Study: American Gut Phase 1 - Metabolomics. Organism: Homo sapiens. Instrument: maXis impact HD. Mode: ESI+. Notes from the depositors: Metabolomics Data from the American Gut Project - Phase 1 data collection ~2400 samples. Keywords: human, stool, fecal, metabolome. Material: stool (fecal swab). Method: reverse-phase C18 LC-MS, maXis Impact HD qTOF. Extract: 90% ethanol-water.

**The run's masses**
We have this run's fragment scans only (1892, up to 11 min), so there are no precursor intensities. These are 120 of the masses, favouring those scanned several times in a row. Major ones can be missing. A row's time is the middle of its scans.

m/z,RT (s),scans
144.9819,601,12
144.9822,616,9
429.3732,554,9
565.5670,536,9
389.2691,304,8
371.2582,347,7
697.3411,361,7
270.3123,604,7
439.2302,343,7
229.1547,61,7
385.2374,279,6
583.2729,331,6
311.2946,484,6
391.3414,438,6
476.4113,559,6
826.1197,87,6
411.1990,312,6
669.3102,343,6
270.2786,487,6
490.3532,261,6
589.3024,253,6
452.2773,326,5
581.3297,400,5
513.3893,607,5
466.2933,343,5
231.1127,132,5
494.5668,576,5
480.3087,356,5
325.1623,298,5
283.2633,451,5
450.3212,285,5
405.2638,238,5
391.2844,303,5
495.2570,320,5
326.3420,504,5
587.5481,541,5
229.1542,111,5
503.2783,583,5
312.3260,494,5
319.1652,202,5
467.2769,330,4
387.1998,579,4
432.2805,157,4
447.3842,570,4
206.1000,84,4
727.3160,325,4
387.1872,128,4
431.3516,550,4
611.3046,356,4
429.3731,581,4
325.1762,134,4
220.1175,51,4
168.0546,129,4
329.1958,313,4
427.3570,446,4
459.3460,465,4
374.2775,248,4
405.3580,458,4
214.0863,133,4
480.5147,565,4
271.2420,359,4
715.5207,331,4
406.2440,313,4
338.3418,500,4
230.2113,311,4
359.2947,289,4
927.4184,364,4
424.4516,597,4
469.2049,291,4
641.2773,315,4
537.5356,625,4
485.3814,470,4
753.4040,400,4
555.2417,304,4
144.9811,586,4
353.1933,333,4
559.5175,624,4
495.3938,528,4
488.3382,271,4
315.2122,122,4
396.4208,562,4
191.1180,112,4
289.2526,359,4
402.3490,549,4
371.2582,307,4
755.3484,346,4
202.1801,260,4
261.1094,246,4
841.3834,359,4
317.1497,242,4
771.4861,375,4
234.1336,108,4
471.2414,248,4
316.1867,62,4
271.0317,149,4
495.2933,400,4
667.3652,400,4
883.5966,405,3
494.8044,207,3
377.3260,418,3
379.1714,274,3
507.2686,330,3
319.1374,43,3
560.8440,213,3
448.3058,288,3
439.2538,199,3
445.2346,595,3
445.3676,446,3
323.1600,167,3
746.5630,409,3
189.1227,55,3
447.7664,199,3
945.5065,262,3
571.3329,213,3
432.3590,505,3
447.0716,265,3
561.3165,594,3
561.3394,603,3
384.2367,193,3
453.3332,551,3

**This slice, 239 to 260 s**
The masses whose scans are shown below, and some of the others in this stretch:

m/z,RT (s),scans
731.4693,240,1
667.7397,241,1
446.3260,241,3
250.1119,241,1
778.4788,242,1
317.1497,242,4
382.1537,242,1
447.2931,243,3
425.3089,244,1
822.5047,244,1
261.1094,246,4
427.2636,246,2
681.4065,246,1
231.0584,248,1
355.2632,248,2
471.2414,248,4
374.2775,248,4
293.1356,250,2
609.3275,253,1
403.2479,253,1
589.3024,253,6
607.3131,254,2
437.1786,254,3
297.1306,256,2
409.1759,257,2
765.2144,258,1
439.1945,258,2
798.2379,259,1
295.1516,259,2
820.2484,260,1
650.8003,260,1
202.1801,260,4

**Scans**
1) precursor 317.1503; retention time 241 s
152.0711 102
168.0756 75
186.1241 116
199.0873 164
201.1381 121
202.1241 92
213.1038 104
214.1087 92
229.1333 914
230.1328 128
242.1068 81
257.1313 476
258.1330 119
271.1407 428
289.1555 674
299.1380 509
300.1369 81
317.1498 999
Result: Likely formula C17H20N2O4 ([M+H]+, ion C17H21N2O4+).

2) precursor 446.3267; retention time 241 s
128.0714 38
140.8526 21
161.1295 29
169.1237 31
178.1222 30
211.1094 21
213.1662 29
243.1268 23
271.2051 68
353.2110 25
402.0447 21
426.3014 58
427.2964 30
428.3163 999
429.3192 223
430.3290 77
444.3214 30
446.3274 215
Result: Composition C27H44NO4+; not identified further. A better scan would help confirm this.
Annotated peaks: m/z 271.2051 C19H27O+ | m/z 428.3163 C27H42NO3+ (H2O lost)

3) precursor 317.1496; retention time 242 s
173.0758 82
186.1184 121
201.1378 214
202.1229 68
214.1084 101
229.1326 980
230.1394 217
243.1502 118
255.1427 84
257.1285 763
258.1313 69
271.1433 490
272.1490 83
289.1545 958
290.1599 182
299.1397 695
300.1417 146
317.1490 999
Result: Likely formula C17H20N2O4 ([M+H]+, ion C17H21N2O4+). Class: Tetrapyrroles and derivatives.
Candidates for C17H20N2O4 [M+H]+, with the chance of each: CCC1=C(C)C(=O)NC1=Cc1[nH]c(C=O)c(CCC(=O)O)c1C (in silico) 11% | CCC1=C(C)C(=Cc2[nH]c(C=O)c(CCC(=O)O)c2C)NC1=O (in silico) 5% | not listed 84%
Annotated peaks: m/z 201.1378 C13H17N2+ | m/z 202.1229 C13H16NO+ | m/z 214.1084 C10H16NO4+ | m/z 243.1502 C15H19N2O+ (C2H2O3 lost) | m/z 257.1285 C15H17N2O2+ (C2H4O2 lost) | m/z 271.1433 C16H19N2O2+ (CH2O2 lost) | m/z 289.1545 C16H21N2O3+ (CO lost) | m/z 299.1397 C17H19N2O3+ (H2O lost) | m/z 317.1490 C17H21N2O4+ (precursor)

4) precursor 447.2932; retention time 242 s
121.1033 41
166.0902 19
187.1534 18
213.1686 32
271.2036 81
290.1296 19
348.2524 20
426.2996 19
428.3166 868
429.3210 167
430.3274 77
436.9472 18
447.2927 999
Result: Ion formula probably C21H44NaO8+. Another ion of the same compound would help confirm this. Some main peaks are unassigned, so the spectrum may be mixed.

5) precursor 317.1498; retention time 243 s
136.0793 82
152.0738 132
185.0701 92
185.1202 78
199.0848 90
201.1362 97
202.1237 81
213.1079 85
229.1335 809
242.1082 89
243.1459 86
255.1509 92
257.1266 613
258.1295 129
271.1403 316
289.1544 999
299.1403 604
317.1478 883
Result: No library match. Formula: undetermined. Precursor loses H2O to 299.1403, CO to 289.1544.

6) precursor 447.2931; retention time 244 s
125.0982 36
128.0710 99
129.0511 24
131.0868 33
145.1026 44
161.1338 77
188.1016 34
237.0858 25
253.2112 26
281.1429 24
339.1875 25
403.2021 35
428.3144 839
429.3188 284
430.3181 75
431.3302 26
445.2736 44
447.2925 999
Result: Ion formula probably C21H44NaO8+. Another ion of the same compound would help confirm this.

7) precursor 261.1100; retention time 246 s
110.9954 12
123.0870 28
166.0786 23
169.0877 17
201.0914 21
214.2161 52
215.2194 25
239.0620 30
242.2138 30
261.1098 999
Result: Ion formula probably C13H18NaO4+. Another ion of the same compound would help confirm this.

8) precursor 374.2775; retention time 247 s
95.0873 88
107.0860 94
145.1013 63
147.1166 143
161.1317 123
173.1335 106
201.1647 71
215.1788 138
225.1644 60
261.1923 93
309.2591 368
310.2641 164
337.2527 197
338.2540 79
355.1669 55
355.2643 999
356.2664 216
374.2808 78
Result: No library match. Formula: undetermined. Low-mass fragments fit 147.1166 C11H15+, 145.1013 C11H13+, 107.0860 C8H11+.

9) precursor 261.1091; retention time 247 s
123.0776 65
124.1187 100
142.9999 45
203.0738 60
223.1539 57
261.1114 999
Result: Ion formula probably C13H18NaO4+. Another ion of the same compound would help confirm this.

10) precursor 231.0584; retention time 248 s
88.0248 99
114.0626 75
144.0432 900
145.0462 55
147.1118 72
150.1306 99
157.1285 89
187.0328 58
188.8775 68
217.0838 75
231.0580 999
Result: Ion formula probably C12H11N2OS+. This spectrum alone may not be enough to confirm it.

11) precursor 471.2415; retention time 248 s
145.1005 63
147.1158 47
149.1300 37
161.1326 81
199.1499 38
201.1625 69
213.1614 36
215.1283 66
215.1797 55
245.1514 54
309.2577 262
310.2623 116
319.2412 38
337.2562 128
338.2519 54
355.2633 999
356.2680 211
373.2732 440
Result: Likely formula C24H38O7S ([M+H]+, ion C24H39O7S+).

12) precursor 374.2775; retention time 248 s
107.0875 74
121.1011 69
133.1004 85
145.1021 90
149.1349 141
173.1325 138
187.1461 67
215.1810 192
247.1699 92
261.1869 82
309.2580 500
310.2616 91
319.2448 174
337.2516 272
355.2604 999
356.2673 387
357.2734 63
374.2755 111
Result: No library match. Formula: undetermined. Precursor loses H2O to 356.2673. Low-mass fragments fit 173.1325 C13H17+, 121.1011 C9H13+.

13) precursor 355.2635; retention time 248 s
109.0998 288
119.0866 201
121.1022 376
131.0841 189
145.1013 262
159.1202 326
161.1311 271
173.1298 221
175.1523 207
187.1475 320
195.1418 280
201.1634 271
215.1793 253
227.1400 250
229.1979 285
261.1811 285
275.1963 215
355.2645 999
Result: Ion formula probably C24H35O2+. Possibly formed in the source.

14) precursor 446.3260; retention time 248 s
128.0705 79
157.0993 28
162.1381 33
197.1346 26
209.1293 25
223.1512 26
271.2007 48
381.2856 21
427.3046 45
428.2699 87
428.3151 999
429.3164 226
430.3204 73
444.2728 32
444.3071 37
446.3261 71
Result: Composition C27H44NO4+; not identified further. A better scan would help confirm this.
Annotated peaks: m/z 128.0705 C6H10NO2+ | m/z 428.3151 C27H42NO3+ (H2O lost) | m/z 446.3261 C27H44NO4+ (precursor)

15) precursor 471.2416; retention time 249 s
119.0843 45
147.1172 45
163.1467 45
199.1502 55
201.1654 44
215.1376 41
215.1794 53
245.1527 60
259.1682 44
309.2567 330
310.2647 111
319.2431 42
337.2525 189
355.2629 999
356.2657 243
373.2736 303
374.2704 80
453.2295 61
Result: Likely formula C24H38O7S ([M+H]+, ion C24H39O7S+). Some main peaks are unassigned, so the spectrum may be mixed.

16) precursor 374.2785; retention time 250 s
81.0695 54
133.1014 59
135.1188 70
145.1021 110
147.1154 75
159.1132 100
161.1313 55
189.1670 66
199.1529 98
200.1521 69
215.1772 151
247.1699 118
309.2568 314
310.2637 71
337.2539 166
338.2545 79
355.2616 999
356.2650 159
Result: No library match. Formula: undetermined. Low-mass fragments fit 159.1132 C7H15N2O2+, 133.1014 C10H13+, 81.0695 C6H9+.

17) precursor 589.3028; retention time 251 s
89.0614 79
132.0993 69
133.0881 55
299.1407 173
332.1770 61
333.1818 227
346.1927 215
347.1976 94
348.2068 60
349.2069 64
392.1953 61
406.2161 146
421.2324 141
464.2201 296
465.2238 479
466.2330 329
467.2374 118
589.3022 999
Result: Likely formula C33H40N4O6 ([M+H]+, ion C33H41N4O6+).
Candidates for C33H40N4O6 [M+H]+, with the chance of each: CC=C1C(=CC2=NC(=Cc3[nH]c(CC4NC(=O)C(CC)=C4C)c(C)c3CCC(=O)O)C(CCC(=O)O)=C2C)NC(=O)C1C (in silico) 13% | not listed 87%
Annotated peaks: m/z 332.1770 C23H24O2+• | m/z 333.1818 C18H25N2O4+ | m/z 346.1927 C24H26O2+• | m/z 348.2068 C22H26N3O+ | m/z 392.1953 C20H28N2O6+• | m/z 406.2161 C29H28NO+ | m/z 421.2324 C22H33N2O6+ | m/z 464.2201 C28H32O6+• | m/z 466.2330 C26H32N3O5+ | m/z 589.3022 C33H41N4O6+ (precursor)

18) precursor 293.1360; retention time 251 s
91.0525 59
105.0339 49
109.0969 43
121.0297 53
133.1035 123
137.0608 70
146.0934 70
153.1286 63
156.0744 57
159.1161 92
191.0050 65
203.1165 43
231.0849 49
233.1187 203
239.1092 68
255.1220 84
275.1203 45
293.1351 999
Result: Ion formula probably C14H22NaO5+. A better scan would help confirm this.

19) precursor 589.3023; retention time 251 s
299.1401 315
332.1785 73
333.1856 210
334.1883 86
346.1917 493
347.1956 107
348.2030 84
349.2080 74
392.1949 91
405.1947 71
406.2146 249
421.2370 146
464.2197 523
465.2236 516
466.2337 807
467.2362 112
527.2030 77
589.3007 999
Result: Likely formula C33H40N4O6 ([M+H]+, ion C33H41N4O6+).
Candidates for C33H40N4O6 [M+H]+, with the chance of each: CC=C1C(=CC2=NC(=Cc3[nH]c(CC4NC(=O)C(CC)=C4C)c(C)c3CCC(=O)O)C(CCC(=O)O)=C2C)NC(=O)C1C (in silico) 13% | not listed 87%
Annotated peaks: m/z 299.1401 C17H19N2O3+ | m/z 333.1856 C23H25O2+ | m/z 346.1917 C22H24N3O+ | m/z 349.2080 C14H29N4O6+ | m/z 392.1949 C20H28N2O6+• | m/z 421.2370 C27H33O4+ | m/z 464.2197 C28H32O6+• | m/z 466.2337 C26H32N3O5+ | m/z 589.3007 C33H41N4O6+ (precursor)

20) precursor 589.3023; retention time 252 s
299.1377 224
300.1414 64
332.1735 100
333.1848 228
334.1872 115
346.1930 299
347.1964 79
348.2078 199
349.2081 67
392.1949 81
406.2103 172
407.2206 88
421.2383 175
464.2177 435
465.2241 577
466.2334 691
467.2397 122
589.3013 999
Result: Likely formula C33H40N4O6 ([M+H]+, ion C33H41N4O6+).
Candidates for C33H40N4O6 [M+H]+, with the chance of each: CC=C1C(=CC2=NC(=Cc3[nH]c(CC4NC(=O)C(CC)=C4C)c(C)c3CCC(=O)O)C(CCC(=O)O)=C2C)NC(=O)C1C (in silico) 13% | not listed 87%
Annotated peaks: m/z 332.1735 C18H24N2O4+• | m/z 333.1848 C23H25O2+ | m/z 346.1930 C24H26O2+• | m/z 348.2078 C22H26N3O+ | m/z 349.2081 C14H29N4O6+ | m/z 392.1949 C20H28N2O6+• | m/z 406.2103 C21H30N2O6+• | m/z 407.2206 C24H29N3O3+• | m/z 464.2177 C26H30N3O5+ | m/z 466.2334 C26H32N3O5+ | m/z 589.3013 C33H41N4O6+ (precursor)

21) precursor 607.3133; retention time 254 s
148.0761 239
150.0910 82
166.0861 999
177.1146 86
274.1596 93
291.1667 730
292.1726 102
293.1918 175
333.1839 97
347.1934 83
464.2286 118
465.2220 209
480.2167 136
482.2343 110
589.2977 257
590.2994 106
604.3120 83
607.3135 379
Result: Likely formula C33H42N4O7 ([M+H]+, ion C33H43N4O7+). A better scan would help confirm this.
Annotated peaks: m/z 148.0761 C9H10NO+ | m/z 150.0910 C9H12NO+ | m/z 166.0861 C9H12NO2+ | m/z 274.1596 C20H20N+ | m/z 291.1667 C11H23N4O5+ | m/z 347.1934 C14H27N4O6+ | m/z 480.2167 C31H30NO4+ | m/z 482.2343 C31H32NO4+ | m/z 607.3135 C33H43N4O7+ (precursor)

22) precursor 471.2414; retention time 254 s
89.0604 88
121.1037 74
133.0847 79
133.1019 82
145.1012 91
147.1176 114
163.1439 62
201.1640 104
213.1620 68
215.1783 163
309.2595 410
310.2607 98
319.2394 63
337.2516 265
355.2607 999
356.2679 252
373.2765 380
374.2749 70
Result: Composition C24H39O7S+; not identified further. A better scan would help confirm this. Some main peaks are unassigned, so the spectrum may be mixed.

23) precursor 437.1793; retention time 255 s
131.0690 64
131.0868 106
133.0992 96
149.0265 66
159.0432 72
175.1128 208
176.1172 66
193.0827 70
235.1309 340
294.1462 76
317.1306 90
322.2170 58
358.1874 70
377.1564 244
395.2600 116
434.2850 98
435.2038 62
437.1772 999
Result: Ion formula probably C20H30NaO9+. A better scan would help confirm this.

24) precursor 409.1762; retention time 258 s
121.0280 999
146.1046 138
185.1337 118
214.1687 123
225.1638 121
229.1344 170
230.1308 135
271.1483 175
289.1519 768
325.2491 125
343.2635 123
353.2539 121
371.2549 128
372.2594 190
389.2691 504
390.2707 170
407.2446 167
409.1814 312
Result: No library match. Formula: undetermined.

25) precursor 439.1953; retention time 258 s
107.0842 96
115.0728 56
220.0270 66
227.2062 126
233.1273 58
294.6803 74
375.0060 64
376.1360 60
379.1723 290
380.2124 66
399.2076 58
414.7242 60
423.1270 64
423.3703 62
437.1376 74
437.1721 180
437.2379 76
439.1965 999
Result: Ion formula probably C20H32NaO9+. A better scan would help confirm this.

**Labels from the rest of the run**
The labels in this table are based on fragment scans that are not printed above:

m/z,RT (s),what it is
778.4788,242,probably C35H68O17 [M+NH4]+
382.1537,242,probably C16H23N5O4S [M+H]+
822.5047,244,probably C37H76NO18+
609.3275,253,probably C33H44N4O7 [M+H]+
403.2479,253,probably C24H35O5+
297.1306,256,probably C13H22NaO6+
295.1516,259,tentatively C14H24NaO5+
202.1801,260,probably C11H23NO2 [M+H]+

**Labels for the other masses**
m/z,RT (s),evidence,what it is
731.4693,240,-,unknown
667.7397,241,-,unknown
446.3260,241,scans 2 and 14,probably C27H44NO4+
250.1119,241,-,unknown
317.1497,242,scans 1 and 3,probably C17H20N2O4 [M+H]+
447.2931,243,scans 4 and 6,tentatively C21H44NaO8+ (the spectrum may be mixed)
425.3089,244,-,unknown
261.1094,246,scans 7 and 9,tentatively C13H18NaO4+
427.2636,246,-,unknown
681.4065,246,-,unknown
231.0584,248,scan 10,tentatively C12H11N2OS+
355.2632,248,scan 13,tentatively C24H35O2+
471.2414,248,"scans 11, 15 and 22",probably C24H38O7S [M+H]+
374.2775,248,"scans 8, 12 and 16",unknown
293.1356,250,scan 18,tentatively C14H22NaO5+
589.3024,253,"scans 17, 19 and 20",probably C33H40N4O6 [M+H]+
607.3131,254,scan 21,probably C33H42N4O7 [M+H]+
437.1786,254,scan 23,tentatively C20H30NaO9+
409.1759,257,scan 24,unknown
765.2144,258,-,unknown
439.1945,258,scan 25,tentatively C20H32NaO9+
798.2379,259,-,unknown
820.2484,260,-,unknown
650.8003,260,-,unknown